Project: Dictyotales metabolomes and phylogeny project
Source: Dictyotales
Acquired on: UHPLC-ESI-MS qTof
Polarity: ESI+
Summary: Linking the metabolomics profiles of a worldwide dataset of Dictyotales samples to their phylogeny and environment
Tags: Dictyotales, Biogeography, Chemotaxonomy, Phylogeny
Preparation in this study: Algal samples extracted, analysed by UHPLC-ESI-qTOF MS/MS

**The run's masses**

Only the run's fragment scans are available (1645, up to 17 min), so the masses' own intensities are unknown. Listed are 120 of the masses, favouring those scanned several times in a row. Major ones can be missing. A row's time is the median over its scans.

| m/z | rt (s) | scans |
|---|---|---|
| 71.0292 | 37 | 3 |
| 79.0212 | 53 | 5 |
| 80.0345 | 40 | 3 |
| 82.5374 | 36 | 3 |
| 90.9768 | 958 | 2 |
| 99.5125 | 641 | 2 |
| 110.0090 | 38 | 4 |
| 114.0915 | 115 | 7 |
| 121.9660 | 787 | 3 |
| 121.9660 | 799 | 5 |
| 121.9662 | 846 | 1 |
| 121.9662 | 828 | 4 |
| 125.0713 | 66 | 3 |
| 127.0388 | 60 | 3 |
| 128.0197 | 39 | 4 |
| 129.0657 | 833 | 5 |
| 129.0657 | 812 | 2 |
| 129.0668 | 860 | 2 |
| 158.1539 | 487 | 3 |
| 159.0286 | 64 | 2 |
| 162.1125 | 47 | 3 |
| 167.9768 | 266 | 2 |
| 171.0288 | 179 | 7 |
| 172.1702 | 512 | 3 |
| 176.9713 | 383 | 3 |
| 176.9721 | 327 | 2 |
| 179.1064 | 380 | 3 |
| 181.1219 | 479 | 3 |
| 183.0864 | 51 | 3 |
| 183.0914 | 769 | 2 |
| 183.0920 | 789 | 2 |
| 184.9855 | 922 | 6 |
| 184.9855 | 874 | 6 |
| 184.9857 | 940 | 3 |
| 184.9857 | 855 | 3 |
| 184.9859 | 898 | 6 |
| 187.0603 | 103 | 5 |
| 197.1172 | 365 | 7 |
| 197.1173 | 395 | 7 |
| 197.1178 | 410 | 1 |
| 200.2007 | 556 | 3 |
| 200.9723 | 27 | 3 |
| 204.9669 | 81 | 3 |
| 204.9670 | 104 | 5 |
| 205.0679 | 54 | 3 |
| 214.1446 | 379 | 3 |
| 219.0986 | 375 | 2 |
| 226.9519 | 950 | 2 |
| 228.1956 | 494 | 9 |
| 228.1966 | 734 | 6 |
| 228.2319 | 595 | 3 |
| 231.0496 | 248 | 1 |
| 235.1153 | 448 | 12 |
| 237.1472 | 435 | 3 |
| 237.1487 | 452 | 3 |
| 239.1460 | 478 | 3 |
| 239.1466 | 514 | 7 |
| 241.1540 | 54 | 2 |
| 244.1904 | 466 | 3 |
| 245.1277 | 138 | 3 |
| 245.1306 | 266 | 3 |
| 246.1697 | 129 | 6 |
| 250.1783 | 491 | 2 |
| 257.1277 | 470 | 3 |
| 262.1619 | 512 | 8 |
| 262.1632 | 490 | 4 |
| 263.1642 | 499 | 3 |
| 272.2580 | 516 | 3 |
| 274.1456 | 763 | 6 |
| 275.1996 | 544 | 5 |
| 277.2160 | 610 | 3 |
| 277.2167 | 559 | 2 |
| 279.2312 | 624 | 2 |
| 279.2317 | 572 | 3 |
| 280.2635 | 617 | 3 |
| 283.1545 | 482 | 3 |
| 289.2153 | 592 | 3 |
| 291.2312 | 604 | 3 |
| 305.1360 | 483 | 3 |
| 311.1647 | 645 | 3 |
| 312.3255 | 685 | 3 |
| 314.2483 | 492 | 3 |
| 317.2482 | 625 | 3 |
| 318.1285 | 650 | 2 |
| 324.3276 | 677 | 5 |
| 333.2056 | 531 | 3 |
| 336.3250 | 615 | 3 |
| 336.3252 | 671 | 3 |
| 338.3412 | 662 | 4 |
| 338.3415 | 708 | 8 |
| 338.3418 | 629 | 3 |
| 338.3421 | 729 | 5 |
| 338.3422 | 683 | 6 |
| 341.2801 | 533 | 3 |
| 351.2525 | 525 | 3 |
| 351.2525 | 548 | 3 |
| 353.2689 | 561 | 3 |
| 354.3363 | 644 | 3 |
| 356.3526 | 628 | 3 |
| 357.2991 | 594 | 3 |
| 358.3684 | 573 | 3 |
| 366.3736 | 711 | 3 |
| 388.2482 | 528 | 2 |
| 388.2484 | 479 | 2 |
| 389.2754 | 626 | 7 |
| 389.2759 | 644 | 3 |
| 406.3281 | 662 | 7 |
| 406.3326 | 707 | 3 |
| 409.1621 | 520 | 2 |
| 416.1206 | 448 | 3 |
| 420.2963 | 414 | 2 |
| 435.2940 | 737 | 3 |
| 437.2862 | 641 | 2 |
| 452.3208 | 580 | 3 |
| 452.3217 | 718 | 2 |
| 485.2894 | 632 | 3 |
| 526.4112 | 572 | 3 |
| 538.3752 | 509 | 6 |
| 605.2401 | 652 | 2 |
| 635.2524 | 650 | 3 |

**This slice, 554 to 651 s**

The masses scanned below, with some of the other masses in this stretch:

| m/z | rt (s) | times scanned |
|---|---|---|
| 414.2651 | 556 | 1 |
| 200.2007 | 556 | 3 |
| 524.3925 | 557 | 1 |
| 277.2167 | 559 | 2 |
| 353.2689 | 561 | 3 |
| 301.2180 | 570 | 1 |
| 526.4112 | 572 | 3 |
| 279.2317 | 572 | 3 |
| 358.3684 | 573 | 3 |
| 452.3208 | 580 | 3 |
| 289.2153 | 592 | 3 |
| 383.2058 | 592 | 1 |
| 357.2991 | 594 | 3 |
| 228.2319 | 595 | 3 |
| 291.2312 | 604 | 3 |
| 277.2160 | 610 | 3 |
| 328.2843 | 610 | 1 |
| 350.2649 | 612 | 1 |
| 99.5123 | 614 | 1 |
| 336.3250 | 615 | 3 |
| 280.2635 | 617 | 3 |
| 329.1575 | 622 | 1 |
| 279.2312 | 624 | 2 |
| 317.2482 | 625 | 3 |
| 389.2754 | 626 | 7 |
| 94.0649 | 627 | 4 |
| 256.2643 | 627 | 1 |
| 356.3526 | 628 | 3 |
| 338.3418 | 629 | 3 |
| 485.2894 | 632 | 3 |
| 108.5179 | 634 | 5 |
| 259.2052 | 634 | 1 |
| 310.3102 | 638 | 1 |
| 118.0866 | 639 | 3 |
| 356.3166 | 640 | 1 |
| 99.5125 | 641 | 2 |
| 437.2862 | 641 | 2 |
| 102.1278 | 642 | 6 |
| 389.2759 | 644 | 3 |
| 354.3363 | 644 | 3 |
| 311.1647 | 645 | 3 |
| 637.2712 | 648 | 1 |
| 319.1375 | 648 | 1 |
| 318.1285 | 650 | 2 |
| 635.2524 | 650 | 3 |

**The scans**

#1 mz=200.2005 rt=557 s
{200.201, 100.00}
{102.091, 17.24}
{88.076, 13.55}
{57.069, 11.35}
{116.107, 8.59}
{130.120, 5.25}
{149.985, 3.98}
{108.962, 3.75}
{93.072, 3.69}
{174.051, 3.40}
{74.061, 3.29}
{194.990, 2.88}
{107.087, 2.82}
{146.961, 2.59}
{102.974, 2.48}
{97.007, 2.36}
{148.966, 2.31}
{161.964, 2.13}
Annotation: C12H26NO+; most likely C12H25NO as [M+H]+. No structure assigned. Confidence 0.93.
Candidates for C12H25NO [M+H]+, with the chance of each:
  Dodecanamide, CCCCCCCCCCCC(N)=O 0.47
  N,N-Dimethyldecanamide, CCCCCCCCCC(=O)N(C)C 0.04
  something else 0.49
Peak formulas, by exact mass:
  200.201 = C12H26NO+ precursor
  116.107 = C6H14NO+
  102.091 = C5H12NO+
  88.076 = C4H10NO+
  74.061 = C3H8NO+
  57.069 = C4H9+

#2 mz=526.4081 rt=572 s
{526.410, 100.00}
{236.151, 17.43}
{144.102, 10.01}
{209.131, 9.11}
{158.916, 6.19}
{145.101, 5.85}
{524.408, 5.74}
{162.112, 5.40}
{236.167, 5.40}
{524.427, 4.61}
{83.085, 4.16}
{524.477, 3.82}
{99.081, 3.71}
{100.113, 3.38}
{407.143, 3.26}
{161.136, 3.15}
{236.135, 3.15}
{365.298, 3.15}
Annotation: LDGTS 20:2, C30H55NO6, [M+H]+; lyso-DGTS or lyso-DGTA betaine lipid by its class-specific fragments.
Peak formulas, by exact mass:
  526.410 = C30H56NO6+ precursor
  162.112 = C7H16NO3+
  145.101 = C11H13+
  144.102 = C7H14NO2+
  100.113 = C6H14N+
  99.081 = C6H11O+
  83.085 = C6H11+

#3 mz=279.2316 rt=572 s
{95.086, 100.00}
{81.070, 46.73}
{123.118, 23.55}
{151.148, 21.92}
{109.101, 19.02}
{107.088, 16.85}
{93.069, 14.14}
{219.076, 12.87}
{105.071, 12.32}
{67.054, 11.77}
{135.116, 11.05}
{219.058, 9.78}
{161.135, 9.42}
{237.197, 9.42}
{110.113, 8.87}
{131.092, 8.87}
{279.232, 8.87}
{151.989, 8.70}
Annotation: The ion is C18H31O2+. A better scan would help confirm this. Confidence 0.97.
Peak formulas, by exact mass:
  279.232 = C18H31O2+ precursor
  151.148 = C11H19+
  135.116 = C10H15+
  123.118 = C9H15+
  109.101 = C8H13+
  95.086 = C7H11+
  81.070 = C6H9+
  67.054 = C5H7+

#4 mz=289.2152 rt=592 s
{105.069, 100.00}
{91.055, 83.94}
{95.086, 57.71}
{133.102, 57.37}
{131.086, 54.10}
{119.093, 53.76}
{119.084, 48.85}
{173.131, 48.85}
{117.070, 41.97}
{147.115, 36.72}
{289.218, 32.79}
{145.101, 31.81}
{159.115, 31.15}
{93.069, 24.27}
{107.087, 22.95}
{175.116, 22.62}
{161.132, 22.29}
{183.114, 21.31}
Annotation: The ion is C19H29O2+.

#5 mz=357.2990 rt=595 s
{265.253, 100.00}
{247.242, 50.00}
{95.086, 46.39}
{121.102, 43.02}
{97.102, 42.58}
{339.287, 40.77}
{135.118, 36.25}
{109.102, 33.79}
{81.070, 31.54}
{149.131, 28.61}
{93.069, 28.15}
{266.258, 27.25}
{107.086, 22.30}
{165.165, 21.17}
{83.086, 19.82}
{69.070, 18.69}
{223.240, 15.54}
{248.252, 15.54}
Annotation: C21H40O4, [M+H]+: MG 18:1 or an isomer (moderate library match).
Peak formulas, by exact mass:
  339.287 = C21H39O3+
  265.253 = C18H33O+
  247.242 = C18H31+
  165.165 = C12H21+
  121.102 = C9H13+
  109.102 = C8H13+
  107.086 = C8H11+
  97.102 = C7H13+
  95.086 = C7H11+
  93.069 = C7H9+
  83.086 = C6H11+
  81.070 = C6H9+
  69.070 = C5H9+

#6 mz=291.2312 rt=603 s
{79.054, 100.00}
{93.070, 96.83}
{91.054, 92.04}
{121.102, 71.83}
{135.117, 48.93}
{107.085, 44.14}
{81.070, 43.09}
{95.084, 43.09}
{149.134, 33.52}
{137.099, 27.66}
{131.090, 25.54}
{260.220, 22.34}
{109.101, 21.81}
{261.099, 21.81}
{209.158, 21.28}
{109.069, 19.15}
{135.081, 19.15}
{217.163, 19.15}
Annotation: The ion is C19H31O2+. Confidence 1.00.
Peak formulas, by exact mass:
  135.117 = C10H15+
  135.081 = C9H11O+
  121.102 = C9H13+
  109.101 = C8H13+
  107.085 = C8H11+
  93.070 = C7H9+
  91.054 = C7H7+
  81.070 = C6H9+
  79.054 = C6H7+

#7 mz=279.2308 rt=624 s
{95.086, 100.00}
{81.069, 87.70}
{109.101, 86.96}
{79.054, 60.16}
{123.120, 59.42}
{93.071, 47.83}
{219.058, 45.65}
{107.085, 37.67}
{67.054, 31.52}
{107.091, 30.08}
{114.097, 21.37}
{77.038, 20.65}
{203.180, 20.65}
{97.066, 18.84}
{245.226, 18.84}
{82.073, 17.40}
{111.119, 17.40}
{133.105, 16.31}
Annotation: The ion is C18H31O2+. Confidence 1.00.
Peak formulas, by exact mass:
  203.180 = C15H23+
  109.101 = C8H13+
  107.085 = C8H11+
  97.066 = C6H9O+
  95.086 = C7H11+
  93.071 = C7H9+
  81.069 = C6H9+
  79.054 = C6H7+
  77.038 = C6H5+
  67.054 = C5H7+

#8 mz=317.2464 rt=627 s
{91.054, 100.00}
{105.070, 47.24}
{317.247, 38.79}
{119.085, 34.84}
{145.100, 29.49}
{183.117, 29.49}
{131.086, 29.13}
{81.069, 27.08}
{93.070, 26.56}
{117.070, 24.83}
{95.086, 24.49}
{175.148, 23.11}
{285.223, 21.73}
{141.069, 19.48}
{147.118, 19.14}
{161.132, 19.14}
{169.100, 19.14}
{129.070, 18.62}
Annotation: The ion is C21H33O2+. Confidence 1.00.
Peak formulas, by exact mass:
  317.247 = C21H33O2+ precursor
  285.223 = C20H29O+
  175.148 = C13H19+
  161.132 = C12H17+
  145.100 = C11H13+
  141.069 = C11H9+
  131.086 = C10H11+
  129.070 = C10H9+
  119.085 = C9H11+
  117.070 = C9H9+
  105.070 = C8H9+
  95.086 = C7H11+
  93.070 = C7H9+
  91.054 = C7H7+
  81.069 = C6H9+

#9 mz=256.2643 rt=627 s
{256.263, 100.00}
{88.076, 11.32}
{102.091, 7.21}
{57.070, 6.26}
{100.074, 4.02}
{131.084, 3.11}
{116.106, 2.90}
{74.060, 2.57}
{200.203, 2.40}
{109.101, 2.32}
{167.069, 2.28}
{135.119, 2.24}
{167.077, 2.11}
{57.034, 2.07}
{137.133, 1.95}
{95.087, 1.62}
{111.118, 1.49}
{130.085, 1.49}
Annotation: Tentative composition C16H34NO+. Confidence 0.86.
Candidates for C16H33NO [M+H]+, with the chance of each:
  Palmitamide, CCCCCCCCCCCCCCCC(N)=O 0.11
  something else 0.89
Peak formulas, by exact mass:
  256.263 = C16H34NO+ precursor
  137.133 = C10H17+
  116.106 = C6H14NO+
  109.101 = C8H13+
  102.091 = C5H12NO+
  88.076 = C4H10NO+
  74.060 = C3H8NO+
  57.070 = C4H9+
  57.034 = C3H5O+

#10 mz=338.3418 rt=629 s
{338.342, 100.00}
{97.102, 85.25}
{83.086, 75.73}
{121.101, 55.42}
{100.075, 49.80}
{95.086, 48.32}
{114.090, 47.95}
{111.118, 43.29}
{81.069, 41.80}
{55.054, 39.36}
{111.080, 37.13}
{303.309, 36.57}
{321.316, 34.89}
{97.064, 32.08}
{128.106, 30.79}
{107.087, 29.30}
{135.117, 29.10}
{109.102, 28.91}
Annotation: The ion is C22H44NO+. Confidence 1.00. Class: Fatty Acyls.
Peak formulas, by exact mass:
  338.342 = C22H44NO+ precursor
  321.316 = C22H41O+
  135.117 = C10H15+
  121.101 = C9H13+
  114.090 = C6H12NO+
  111.118 = C8H15+
  111.080 = C7H11O+
  109.102 = C8H13+
  100.075 = C5H10NO+
  97.064 = C6H9O+
  95.086 = C7H11+
  83.086 = C6H11+
  81.069 = C6H9+
  55.054 = C4H7+

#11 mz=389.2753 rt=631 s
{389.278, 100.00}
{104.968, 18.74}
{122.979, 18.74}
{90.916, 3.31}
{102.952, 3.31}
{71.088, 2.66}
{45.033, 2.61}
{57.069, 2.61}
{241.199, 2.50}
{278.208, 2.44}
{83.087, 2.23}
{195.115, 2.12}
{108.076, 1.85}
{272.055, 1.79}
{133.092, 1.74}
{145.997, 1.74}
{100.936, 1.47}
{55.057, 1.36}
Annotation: Small ions: 57.069 C4H9+, 45.033 C2H5O+.

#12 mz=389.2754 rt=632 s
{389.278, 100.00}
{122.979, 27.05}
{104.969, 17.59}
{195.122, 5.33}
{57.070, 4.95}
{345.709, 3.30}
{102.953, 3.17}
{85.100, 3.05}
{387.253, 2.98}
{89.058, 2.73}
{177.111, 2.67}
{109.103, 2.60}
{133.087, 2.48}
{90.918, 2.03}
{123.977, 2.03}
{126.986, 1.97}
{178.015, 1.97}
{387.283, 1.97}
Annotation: Small ions: 133.087 C6H13O3+, 57.070 C4H9+.

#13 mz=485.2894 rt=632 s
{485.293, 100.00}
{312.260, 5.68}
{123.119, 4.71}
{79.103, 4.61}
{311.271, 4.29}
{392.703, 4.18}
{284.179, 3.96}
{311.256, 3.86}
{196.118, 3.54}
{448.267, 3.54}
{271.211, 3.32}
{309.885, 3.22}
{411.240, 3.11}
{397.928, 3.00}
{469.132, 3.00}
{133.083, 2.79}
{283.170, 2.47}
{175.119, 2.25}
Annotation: Unknown.

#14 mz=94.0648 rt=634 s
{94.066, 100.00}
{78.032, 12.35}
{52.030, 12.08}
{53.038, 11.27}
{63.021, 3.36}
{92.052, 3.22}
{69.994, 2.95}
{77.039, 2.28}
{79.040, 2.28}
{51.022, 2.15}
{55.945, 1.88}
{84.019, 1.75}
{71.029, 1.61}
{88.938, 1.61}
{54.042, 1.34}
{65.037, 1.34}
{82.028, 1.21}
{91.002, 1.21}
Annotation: The ion is C6H8N+. A better scan would help confirm this.

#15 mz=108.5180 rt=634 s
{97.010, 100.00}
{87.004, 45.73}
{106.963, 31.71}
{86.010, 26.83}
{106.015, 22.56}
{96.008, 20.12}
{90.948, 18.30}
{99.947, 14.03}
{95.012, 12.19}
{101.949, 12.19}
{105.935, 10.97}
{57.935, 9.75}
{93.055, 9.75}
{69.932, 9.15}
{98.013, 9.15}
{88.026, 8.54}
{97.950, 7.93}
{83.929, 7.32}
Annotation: Unassigned.

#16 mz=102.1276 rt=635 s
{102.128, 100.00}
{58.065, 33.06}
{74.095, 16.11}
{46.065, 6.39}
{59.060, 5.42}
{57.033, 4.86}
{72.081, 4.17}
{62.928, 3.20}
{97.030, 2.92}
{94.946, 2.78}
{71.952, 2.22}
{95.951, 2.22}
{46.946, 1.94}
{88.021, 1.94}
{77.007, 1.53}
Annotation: Tentatively Triethylamine, CCN(CC)CC (C6H15N, [M+H]+). A better scan would help confirm this. Confidence 0.61.
Candidates for C6H15N [M+H]+, with the chance of each:
  Triethylamine, CCN(CC)CC 0.61
  something else 0.39
Peak formulas, by exact mass:
  102.128 = C6H16N+ precursor
  72.081 = C4H10N+
  58.065 = C3H8N+
  46.065 = C2H8N+

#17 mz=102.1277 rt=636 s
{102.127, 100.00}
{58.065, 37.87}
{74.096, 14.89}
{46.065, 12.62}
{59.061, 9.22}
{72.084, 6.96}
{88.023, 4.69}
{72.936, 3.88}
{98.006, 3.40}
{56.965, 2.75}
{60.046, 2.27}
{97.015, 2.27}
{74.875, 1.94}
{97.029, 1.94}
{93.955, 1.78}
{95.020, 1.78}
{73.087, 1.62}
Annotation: Tentatively Triethylamine, CCN(CC)CC (C6H15N, [M+H]+). Confidence 0.61. Class: Organonitrogen compounds. A better scan would help confirm this.
Candidates for C6H15N [M+H]+, with the chance of each:
  Triethylamine, CCN(CC)CC 0.61
  something else 0.39
Peak formulas, by exact mass:
  102.127 = C6H16N+ precursor
  74.096 = C4H12N+
  58.065 = C3H8N+
  46.065 = C2H8N+

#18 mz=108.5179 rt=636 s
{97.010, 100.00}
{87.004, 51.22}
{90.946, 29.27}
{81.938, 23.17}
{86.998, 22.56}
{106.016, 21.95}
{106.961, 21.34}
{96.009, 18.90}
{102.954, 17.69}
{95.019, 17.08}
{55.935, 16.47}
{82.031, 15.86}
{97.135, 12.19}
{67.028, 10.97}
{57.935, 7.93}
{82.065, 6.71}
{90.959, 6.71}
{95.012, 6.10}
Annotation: Unknown.

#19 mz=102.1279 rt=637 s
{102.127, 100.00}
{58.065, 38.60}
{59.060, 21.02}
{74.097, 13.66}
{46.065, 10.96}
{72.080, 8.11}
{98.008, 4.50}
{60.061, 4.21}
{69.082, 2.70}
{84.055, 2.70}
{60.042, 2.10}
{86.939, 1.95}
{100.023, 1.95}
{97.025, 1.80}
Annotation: Tentatively Triethylamine, CCN(CC)CC (C6H15N, [M+H]+). Confidence 0.54. Class: Organonitrogen compounds. A better scan would help confirm this.
Candidates for C6H15N [M+H]+, with the chance of each:
  Triethylamine, CCN(CC)CC 0.54
  hexylamine, CCCCCCN 0.09
  something else 0.37
Peak formulas, by exact mass:
  102.127 = C6H16N+ precursor
  74.097 = C4H12N+
  72.080 = C4H10N+
  58.065 = C3H8N+
  46.065 = C2H8N+

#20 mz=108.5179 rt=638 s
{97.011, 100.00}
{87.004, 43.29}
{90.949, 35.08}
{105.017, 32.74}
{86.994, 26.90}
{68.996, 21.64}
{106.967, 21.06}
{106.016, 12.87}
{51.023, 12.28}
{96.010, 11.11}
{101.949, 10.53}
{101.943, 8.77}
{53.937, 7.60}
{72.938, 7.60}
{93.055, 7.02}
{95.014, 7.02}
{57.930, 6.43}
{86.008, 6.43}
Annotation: Not annotated.

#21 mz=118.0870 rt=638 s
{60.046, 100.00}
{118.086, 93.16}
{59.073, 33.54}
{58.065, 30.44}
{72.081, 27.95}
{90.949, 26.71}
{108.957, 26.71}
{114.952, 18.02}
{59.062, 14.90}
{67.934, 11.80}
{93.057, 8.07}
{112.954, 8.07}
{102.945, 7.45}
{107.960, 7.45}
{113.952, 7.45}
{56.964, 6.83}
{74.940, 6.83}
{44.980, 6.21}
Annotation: Precursor loses CH2O2 to 72.081, C2H4O2 to 58.065. Small ions: 72.081 C4H10N+, 58.065 C3H8N+.

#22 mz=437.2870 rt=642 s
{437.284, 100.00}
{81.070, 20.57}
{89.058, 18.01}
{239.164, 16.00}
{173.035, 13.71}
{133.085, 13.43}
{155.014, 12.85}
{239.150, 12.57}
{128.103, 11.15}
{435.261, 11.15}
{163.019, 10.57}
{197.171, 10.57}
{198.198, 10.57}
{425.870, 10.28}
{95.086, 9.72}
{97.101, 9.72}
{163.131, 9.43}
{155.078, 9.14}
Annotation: Small ions: 97.101 C7H13+, 95.086 C7H11+, 81.070 C6H9+.

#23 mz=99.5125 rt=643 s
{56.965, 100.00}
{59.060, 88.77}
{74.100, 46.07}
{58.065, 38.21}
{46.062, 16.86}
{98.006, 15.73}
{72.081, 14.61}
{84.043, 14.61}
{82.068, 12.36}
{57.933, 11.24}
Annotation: Not annotated.

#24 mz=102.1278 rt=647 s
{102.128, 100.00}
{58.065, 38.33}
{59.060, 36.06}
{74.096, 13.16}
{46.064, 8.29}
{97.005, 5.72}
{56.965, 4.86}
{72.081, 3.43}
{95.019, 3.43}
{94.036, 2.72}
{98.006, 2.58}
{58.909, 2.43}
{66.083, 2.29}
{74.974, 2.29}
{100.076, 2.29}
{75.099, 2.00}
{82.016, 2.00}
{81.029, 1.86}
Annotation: Tentatively Triethylamine, CCN(CC)CC (C6H15N, [M+H]+). Confidence 0.63. Class: Organonitrogen compounds. A better scan would help confirm this.
Candidates for C6H15N [M+H]+, with the chance of each:
  Triethylamine, CCN(CC)CC 0.63
  something else 0.37
Peak formulas, by exact mass:
  102.128 = C6H16N+ precursor
  74.096 = C4H12N+
  72.081 = C4H10N+
  58.065 = C3H8N+
  46.064 = C2H8N+

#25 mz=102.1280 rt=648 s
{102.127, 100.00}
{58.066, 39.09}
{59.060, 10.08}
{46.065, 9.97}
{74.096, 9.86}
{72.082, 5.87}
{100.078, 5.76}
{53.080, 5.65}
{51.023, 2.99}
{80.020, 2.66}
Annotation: [M+H]+ of C6H15N, probably Triethylamine, CCN(CC)CC. Confidence 0.81. Class: Organonitrogen compounds.
Candidates for C6H15N [M+H]+, with the chance of each:
  Triethylamine, CCN(CC)CC 0.81
  something else 0.19
Peak formulas, by exact mass:
  102.127 = C6H16N+ precursor
  74.096 = C4H12N+
  72.082 = C4H10N+
  58.066 = C3H8N+
  46.065 = C2H8N+

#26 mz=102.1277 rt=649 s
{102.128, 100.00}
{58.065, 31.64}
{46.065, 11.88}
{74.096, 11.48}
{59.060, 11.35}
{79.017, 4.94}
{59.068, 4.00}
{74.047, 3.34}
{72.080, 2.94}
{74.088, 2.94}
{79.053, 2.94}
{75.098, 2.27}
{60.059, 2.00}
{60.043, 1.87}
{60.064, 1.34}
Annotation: Tentatively Triethylamine, CCN(CC)CC (C6H15N, [M+H]+). Confidence 0.63. Class: Organonitrogen compounds. A better scan would help confirm this.
Candidates for C6H15N [M+H]+, with the chance of each:
  Triethylamine, CCN(CC)CC 0.63
  something else 0.37
Peak formulas, by exact mass:
  102.128 = C6H16N+ precursor
  74.096 = C4H12N+
  72.080 = C4H10N+
  58.065 = C3H8N+
  46.065 = C2H8N+

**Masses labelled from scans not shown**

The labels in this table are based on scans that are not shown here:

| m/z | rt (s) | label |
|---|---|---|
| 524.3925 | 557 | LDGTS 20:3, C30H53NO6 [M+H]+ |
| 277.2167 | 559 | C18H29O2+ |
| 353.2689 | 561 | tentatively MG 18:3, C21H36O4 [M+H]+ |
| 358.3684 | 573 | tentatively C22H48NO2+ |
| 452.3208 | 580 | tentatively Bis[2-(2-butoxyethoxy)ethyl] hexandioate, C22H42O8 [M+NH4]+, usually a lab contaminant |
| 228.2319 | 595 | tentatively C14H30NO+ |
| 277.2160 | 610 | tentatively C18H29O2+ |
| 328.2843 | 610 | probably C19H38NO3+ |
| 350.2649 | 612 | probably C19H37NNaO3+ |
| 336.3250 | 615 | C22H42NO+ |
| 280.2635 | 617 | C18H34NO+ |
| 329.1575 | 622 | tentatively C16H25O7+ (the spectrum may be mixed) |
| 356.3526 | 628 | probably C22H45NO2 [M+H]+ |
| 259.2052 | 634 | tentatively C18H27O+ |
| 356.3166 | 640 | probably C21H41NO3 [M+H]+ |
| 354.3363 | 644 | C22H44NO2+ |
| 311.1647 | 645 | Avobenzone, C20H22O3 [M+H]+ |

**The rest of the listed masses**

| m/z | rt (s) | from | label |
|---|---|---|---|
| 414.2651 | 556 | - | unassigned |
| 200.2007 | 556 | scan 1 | probably C12H25NO [M+H]+ |
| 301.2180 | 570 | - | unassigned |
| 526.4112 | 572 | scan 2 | LDGTS 20:2, C30H55NO6 [M+H]+ |
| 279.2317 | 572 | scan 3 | probably C18H31O2+ |
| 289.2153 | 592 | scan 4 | probably C19H29O2+ |
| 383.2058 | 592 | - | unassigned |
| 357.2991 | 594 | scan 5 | tentatively MG 18:1 or an isomer, C21H40O4 [M+H]+ |
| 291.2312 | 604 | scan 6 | C19H31O2+ |
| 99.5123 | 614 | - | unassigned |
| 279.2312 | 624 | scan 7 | C18H31O2+ |
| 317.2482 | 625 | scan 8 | C21H33O2+ |
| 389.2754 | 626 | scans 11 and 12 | unassigned |
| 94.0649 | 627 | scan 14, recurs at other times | probably C6H8N+ (perhaps background, or a peak's tail) |
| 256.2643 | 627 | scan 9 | tentatively C16H34NO+ |
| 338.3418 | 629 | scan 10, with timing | probably [M+H-H2O]+ of the molecule that gives 356.3526 (C22H45NO2) |
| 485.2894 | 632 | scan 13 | unassigned |
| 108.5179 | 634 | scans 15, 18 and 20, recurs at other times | unassigned (perhaps background, or a peak's tail) |
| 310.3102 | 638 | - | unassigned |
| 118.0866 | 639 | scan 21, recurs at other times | unassigned (perhaps background, or a peak's tail) |
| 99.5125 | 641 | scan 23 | unassigned |
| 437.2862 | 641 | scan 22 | unassigned |
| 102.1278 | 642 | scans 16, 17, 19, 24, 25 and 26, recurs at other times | likely Triethylamine, C6H15N [M+H]+, usually a lab contaminant (perhaps background, or a peak's tail) |
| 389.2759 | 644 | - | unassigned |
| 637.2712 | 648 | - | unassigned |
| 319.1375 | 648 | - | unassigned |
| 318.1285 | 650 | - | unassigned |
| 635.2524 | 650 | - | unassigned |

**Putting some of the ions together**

- At 628 s, 2 masses probably come from one molecule, C22H45NO2: 356.3526 [M+H]+ and 338.3418 [M+H-H2O]+.